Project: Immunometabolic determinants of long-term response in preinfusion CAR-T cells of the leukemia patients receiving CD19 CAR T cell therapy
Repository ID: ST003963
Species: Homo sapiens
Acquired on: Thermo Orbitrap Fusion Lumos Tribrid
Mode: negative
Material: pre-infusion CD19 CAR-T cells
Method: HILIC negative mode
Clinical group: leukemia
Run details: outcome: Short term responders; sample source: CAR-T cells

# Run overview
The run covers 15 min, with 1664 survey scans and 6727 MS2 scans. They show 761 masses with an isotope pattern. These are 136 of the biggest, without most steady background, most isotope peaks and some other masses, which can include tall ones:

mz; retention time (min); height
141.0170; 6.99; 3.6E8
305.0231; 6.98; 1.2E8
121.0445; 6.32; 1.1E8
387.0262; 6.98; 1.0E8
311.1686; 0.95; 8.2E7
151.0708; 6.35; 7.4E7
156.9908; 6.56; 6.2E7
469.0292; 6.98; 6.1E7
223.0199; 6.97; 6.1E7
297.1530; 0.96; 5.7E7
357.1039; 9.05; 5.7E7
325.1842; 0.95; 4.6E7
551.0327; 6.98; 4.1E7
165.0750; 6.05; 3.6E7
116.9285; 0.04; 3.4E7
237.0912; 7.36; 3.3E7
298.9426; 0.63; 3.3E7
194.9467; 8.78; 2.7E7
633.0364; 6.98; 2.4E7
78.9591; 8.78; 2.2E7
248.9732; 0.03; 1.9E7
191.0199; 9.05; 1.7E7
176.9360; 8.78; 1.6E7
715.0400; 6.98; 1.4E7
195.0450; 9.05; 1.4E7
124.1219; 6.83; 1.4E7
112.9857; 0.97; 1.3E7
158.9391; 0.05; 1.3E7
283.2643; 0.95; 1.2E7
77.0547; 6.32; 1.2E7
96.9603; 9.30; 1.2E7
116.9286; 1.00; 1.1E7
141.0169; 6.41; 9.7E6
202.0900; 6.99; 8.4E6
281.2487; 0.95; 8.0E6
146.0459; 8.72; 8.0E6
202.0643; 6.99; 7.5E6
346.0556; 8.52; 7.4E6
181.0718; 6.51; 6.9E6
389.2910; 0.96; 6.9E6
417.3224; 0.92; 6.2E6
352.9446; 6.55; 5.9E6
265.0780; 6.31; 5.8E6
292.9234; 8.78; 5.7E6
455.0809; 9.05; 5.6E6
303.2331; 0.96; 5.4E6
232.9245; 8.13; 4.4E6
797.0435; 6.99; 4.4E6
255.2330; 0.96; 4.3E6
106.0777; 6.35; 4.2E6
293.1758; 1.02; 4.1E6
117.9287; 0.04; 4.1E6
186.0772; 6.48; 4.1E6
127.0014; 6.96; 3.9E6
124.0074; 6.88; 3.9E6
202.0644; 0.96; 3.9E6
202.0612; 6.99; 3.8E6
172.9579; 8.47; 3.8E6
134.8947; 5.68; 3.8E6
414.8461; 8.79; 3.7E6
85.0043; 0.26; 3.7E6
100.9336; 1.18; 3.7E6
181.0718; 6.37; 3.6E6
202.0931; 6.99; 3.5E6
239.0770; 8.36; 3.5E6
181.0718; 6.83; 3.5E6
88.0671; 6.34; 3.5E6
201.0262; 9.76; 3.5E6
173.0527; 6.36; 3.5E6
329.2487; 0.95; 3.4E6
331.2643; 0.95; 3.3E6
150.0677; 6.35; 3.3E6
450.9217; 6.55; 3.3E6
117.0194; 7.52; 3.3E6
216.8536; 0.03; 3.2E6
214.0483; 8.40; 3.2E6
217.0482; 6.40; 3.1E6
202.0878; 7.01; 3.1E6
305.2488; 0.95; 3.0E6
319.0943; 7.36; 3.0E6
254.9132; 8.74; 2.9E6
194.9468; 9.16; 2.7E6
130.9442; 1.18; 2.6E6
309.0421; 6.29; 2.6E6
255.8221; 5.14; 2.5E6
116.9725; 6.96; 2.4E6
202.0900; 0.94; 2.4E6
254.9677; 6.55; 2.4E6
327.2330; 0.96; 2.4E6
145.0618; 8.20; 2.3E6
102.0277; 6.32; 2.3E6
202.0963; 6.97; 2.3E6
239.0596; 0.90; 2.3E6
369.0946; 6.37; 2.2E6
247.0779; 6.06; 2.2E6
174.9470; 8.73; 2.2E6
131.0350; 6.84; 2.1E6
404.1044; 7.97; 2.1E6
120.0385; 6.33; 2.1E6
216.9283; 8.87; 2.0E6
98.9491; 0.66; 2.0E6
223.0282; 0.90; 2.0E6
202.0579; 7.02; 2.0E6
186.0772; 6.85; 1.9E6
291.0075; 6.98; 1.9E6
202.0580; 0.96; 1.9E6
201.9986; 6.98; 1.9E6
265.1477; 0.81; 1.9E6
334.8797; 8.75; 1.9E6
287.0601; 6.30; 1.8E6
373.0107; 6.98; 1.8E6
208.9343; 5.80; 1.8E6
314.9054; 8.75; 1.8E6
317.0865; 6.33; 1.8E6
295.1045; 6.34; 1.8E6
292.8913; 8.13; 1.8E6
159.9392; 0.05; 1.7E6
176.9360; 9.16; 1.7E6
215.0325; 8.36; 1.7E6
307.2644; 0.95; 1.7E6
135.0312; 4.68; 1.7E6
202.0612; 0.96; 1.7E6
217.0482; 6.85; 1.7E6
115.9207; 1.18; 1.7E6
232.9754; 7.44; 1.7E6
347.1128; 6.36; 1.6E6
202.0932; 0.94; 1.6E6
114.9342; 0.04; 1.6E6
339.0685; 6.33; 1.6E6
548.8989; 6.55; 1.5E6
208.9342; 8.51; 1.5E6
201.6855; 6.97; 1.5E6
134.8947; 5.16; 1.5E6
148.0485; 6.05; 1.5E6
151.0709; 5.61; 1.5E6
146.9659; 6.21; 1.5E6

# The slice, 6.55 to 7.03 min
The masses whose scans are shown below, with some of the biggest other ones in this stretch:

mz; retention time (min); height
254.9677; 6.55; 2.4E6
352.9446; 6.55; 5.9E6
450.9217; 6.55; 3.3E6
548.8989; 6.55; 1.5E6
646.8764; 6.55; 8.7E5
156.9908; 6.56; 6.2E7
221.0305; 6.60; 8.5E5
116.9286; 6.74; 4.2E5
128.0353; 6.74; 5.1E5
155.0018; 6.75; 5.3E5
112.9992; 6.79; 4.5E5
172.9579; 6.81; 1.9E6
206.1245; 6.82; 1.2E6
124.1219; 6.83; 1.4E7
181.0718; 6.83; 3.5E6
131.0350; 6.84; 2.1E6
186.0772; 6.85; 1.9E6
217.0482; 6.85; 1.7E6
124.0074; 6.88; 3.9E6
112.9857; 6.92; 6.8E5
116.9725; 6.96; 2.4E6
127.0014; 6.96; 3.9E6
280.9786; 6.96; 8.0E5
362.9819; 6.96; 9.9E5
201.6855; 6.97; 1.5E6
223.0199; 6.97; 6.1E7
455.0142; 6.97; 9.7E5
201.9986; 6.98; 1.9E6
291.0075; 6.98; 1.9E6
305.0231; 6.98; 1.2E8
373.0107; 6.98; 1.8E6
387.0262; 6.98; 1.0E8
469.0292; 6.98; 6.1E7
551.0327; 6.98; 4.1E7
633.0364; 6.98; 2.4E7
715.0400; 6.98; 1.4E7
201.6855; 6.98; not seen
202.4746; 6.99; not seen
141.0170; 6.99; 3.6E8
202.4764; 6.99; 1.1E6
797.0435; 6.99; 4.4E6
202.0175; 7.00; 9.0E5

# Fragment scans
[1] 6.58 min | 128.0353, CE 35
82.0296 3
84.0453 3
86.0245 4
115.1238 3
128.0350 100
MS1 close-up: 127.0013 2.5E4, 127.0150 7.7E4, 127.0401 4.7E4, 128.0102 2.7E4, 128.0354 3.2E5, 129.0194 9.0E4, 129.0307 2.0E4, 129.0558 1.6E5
Peaks explained: 86.0245 C3H4NO2-, 84.0453 C4H6NO-, 82.0296 C4H4NO-. The ion is C5H6NO3-. Estimated probability 1.00.

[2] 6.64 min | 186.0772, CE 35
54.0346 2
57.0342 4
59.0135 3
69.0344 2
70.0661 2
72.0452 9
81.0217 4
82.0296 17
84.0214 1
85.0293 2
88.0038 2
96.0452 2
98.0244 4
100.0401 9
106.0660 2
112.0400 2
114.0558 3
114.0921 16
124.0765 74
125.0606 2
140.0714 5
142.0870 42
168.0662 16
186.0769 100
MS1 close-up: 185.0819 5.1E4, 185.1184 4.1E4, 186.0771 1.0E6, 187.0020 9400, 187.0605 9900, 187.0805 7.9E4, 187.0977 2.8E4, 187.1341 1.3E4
Fragments: 142.0870 C7H12NO2-, 124.0765 C7H10NO-, 82.0296 C4H4NO-. The ion is C8H12NO4-. Estimated probability 1.00.

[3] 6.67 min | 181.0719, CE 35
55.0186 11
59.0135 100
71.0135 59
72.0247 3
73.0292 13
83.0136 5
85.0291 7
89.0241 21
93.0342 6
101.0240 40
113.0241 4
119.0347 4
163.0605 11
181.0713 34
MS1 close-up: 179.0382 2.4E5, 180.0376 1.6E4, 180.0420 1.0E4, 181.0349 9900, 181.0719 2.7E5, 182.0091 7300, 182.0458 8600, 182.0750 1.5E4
Assigned ions: 101.0240 C4H5O3-, 89.0241 C3H5O3-, 73.0292 C3H5O2-, 71.0135 C3H3O2-, 59.0135 C2H3O2-, 55.0186 C3H3O-. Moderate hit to Mannitol, OCC(O)C(O)C(O)C(O)CO; C6H14O6 as [M-H]-. The formula is firmer than the structure.

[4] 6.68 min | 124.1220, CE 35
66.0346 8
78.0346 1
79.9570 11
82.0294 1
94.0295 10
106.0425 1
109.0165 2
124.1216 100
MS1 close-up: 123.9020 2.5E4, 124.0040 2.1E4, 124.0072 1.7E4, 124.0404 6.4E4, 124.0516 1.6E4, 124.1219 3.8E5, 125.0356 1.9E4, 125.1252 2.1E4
Likely inorganic or metal-containing ion. This scan alone may not settle the call. Estimated probability 0.78.

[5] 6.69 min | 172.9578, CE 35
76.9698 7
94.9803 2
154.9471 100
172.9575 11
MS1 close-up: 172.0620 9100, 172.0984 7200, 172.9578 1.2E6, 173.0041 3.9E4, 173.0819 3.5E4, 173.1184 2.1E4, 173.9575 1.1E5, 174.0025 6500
Likely inorganic or metal-containing ion. Estimated probability 0.80.

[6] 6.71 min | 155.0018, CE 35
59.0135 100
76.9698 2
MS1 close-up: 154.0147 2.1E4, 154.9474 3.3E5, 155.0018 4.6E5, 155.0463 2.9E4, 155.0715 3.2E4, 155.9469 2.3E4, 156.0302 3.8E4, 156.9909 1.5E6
Ion formula probably C3H7O5S-. This scan alone may not settle the call. Estimated probability 0.87.

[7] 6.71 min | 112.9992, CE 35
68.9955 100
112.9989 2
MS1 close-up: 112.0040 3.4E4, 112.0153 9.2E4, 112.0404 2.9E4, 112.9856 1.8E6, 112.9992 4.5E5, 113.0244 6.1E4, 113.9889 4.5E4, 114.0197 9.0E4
Ion formula probably C3HN2O3-. This scan alone may not settle the call. Much of the strong signal is not assigned to this ion. The spectrum may be mixed.

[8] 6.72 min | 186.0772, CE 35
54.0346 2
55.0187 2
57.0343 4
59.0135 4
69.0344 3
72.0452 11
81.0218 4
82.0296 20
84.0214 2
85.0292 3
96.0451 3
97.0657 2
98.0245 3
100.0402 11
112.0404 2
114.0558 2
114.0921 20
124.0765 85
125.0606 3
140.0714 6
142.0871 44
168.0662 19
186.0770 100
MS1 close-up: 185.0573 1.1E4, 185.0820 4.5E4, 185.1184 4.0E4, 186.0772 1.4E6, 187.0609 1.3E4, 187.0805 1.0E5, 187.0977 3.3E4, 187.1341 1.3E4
Assigned ions: 142.0871 C7H12NO2-, 124.0765 C7H10NO-, 114.0921 C6H12NO-. The ion is C8H12NO4-. Estimated probability 1.00.

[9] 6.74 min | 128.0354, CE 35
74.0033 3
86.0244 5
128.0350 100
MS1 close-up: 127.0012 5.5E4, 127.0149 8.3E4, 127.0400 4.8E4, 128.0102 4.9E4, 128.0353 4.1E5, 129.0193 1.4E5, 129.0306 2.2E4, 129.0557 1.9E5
The ion is C5H6NO3-. Estimated probability 0.95.

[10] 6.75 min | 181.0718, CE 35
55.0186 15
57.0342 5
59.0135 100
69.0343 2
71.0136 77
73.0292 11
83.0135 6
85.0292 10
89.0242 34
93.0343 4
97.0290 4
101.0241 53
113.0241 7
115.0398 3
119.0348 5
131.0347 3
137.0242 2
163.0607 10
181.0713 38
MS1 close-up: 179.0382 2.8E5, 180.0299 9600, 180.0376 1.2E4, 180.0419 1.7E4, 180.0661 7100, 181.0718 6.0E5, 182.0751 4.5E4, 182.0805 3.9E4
Peaks explained: 101.0241 C4H5O3-, 71.0136 C3H3O2-, 59.0135 C2H3O2-. Level 3: C6H14O6 | [M-H]- | Mannitol or isomer | OCC(O)C(O)C(O)C(O)CO No standard was run, so an isomer is possible.

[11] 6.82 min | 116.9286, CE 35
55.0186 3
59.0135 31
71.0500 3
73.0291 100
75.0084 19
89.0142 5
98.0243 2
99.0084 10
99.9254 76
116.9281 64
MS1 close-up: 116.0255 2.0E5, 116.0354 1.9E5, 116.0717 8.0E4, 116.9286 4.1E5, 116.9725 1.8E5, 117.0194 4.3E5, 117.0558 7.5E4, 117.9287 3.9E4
Not annotated. The spectrum may be mixed.

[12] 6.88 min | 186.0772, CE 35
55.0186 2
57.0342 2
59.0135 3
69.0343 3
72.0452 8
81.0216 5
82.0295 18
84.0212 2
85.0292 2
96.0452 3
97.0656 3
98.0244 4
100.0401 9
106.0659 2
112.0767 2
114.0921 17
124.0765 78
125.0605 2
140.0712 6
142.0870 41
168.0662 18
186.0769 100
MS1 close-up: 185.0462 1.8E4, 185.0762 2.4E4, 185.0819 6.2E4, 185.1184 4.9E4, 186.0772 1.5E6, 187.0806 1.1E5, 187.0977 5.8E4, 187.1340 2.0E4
Fragment formulas: 142.0870 C7H12NO2-, 124.0765 C7H10NO-. The ion is C8H12NO4-. Estimated probability 1.00.

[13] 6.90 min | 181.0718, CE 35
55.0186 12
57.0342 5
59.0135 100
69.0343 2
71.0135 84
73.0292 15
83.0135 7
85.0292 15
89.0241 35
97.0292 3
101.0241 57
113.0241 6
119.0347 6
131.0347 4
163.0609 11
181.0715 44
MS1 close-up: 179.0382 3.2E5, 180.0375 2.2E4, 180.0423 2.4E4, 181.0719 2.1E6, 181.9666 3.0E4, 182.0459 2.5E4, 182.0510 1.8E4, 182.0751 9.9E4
Peaks explained: 101.0241 C4H5O3-, 89.0241 C3H5O3-, 85.0292 C4H5O2-, 73.0292 C3H5O2-, 71.0135 C3H3O2-, 59.0135 C2H3O2-. Level 3: C6H14O6 | [M-H]- | Mannitol or isomer | OCC(O)C(O)C(O)C(O)CO Isomers are not excluded.

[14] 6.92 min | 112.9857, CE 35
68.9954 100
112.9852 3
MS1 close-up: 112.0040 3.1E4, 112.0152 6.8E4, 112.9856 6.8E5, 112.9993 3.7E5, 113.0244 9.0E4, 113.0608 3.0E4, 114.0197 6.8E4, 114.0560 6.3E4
Likely formula C2HF3O2 ([M-H]-, ion C2F3O2-). Estimated probability 0.92.
Structure candidates for C2HF3O2 [M-H]-, most likely first: Trifluoroacetic acid, O=C(O)C(F)(F)F 49%; 2,2-difluoro-2-hydroxyacetyl fluoride, O=C(F)C(O)(F)F 10%; difluoromethyl carbonofluoridate, O=C(F)OC(F)F 5%; something else 36%

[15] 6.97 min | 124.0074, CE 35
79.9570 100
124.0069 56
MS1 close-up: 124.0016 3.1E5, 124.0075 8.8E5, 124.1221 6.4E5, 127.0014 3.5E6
C2H7NO3S, seen as [M-H]-; assigned to Taurine, NCCS(=O)(=O)O. Estimated probability 0.97. Class: Organic sulfonic acids and derivatives.
Structure candidates for C2H7NO3S [M-H]-, most likely first: Taurine, NCCS(=O)(=O)O 97%; something else 3%

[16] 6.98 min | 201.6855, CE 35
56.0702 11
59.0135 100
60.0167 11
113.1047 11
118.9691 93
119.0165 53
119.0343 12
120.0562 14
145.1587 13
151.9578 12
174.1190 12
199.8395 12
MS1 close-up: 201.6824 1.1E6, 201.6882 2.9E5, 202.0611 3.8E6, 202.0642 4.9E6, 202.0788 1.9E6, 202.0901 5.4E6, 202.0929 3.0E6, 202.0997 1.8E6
Unknown. The spectrum may be mixed.

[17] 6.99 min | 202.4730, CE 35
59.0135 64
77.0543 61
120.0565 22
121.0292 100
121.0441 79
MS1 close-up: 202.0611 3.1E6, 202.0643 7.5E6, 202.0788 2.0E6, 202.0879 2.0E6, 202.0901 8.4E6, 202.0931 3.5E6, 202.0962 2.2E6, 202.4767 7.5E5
Likely multiply charged ion. This ion alone may not settle the call. Estimated probability 0.90.

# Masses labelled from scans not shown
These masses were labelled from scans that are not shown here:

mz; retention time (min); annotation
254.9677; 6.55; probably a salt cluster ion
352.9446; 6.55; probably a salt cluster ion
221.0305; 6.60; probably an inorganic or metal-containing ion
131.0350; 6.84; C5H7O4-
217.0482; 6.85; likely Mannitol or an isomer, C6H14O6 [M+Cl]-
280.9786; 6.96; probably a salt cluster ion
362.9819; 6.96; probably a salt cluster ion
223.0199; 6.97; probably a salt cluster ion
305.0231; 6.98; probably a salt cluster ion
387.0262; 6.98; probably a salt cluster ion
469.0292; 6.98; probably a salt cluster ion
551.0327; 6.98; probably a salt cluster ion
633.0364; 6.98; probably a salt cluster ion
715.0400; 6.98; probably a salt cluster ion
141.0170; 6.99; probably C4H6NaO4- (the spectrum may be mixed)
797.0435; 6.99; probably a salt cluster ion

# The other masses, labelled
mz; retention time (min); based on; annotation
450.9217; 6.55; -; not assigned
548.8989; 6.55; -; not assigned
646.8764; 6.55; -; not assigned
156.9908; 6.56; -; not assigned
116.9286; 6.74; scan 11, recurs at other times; not assigned (perhaps background, or a peak's tail)
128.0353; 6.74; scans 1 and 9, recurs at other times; C5H6NO3- (perhaps background, or a peak's tail)
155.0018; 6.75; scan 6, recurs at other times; tentatively C3H7O5S- (perhaps background, or a peak's tail)
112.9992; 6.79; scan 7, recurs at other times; tentatively C3HN2O3- (the spectrum may be mixed) (perhaps background, or a peak's tail)
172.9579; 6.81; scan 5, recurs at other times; probably an inorganic or metal-containing ion (perhaps background, or a peak's tail)
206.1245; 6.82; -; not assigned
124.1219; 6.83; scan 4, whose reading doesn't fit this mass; not assigned
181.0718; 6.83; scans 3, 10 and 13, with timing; probably [M-H]- of the molecule that gives 217.0482 (likely Mannitol or an isomer)
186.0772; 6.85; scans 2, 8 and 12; C8H12NO4-
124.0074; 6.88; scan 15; Taurine, C2H7NO3S [M-H]-
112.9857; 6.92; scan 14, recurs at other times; probably C2HF3O2 [M-H]- (perhaps background, or a peak's tail)
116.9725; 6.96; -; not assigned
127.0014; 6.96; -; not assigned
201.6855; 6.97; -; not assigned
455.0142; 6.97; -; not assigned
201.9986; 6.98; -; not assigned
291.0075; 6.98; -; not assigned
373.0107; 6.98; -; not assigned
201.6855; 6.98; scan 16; not assigned
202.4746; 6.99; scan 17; probably a multiply charged ion (not in the survey scan, so doubtful)
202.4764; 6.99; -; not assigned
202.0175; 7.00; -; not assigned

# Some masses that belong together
- At 6.85 min, 2 masses probably come from one molecule, likely Mannitol or an isomer (C6H14O6): 217.0482 [M+Cl]- and 181.0718 [M-H]-.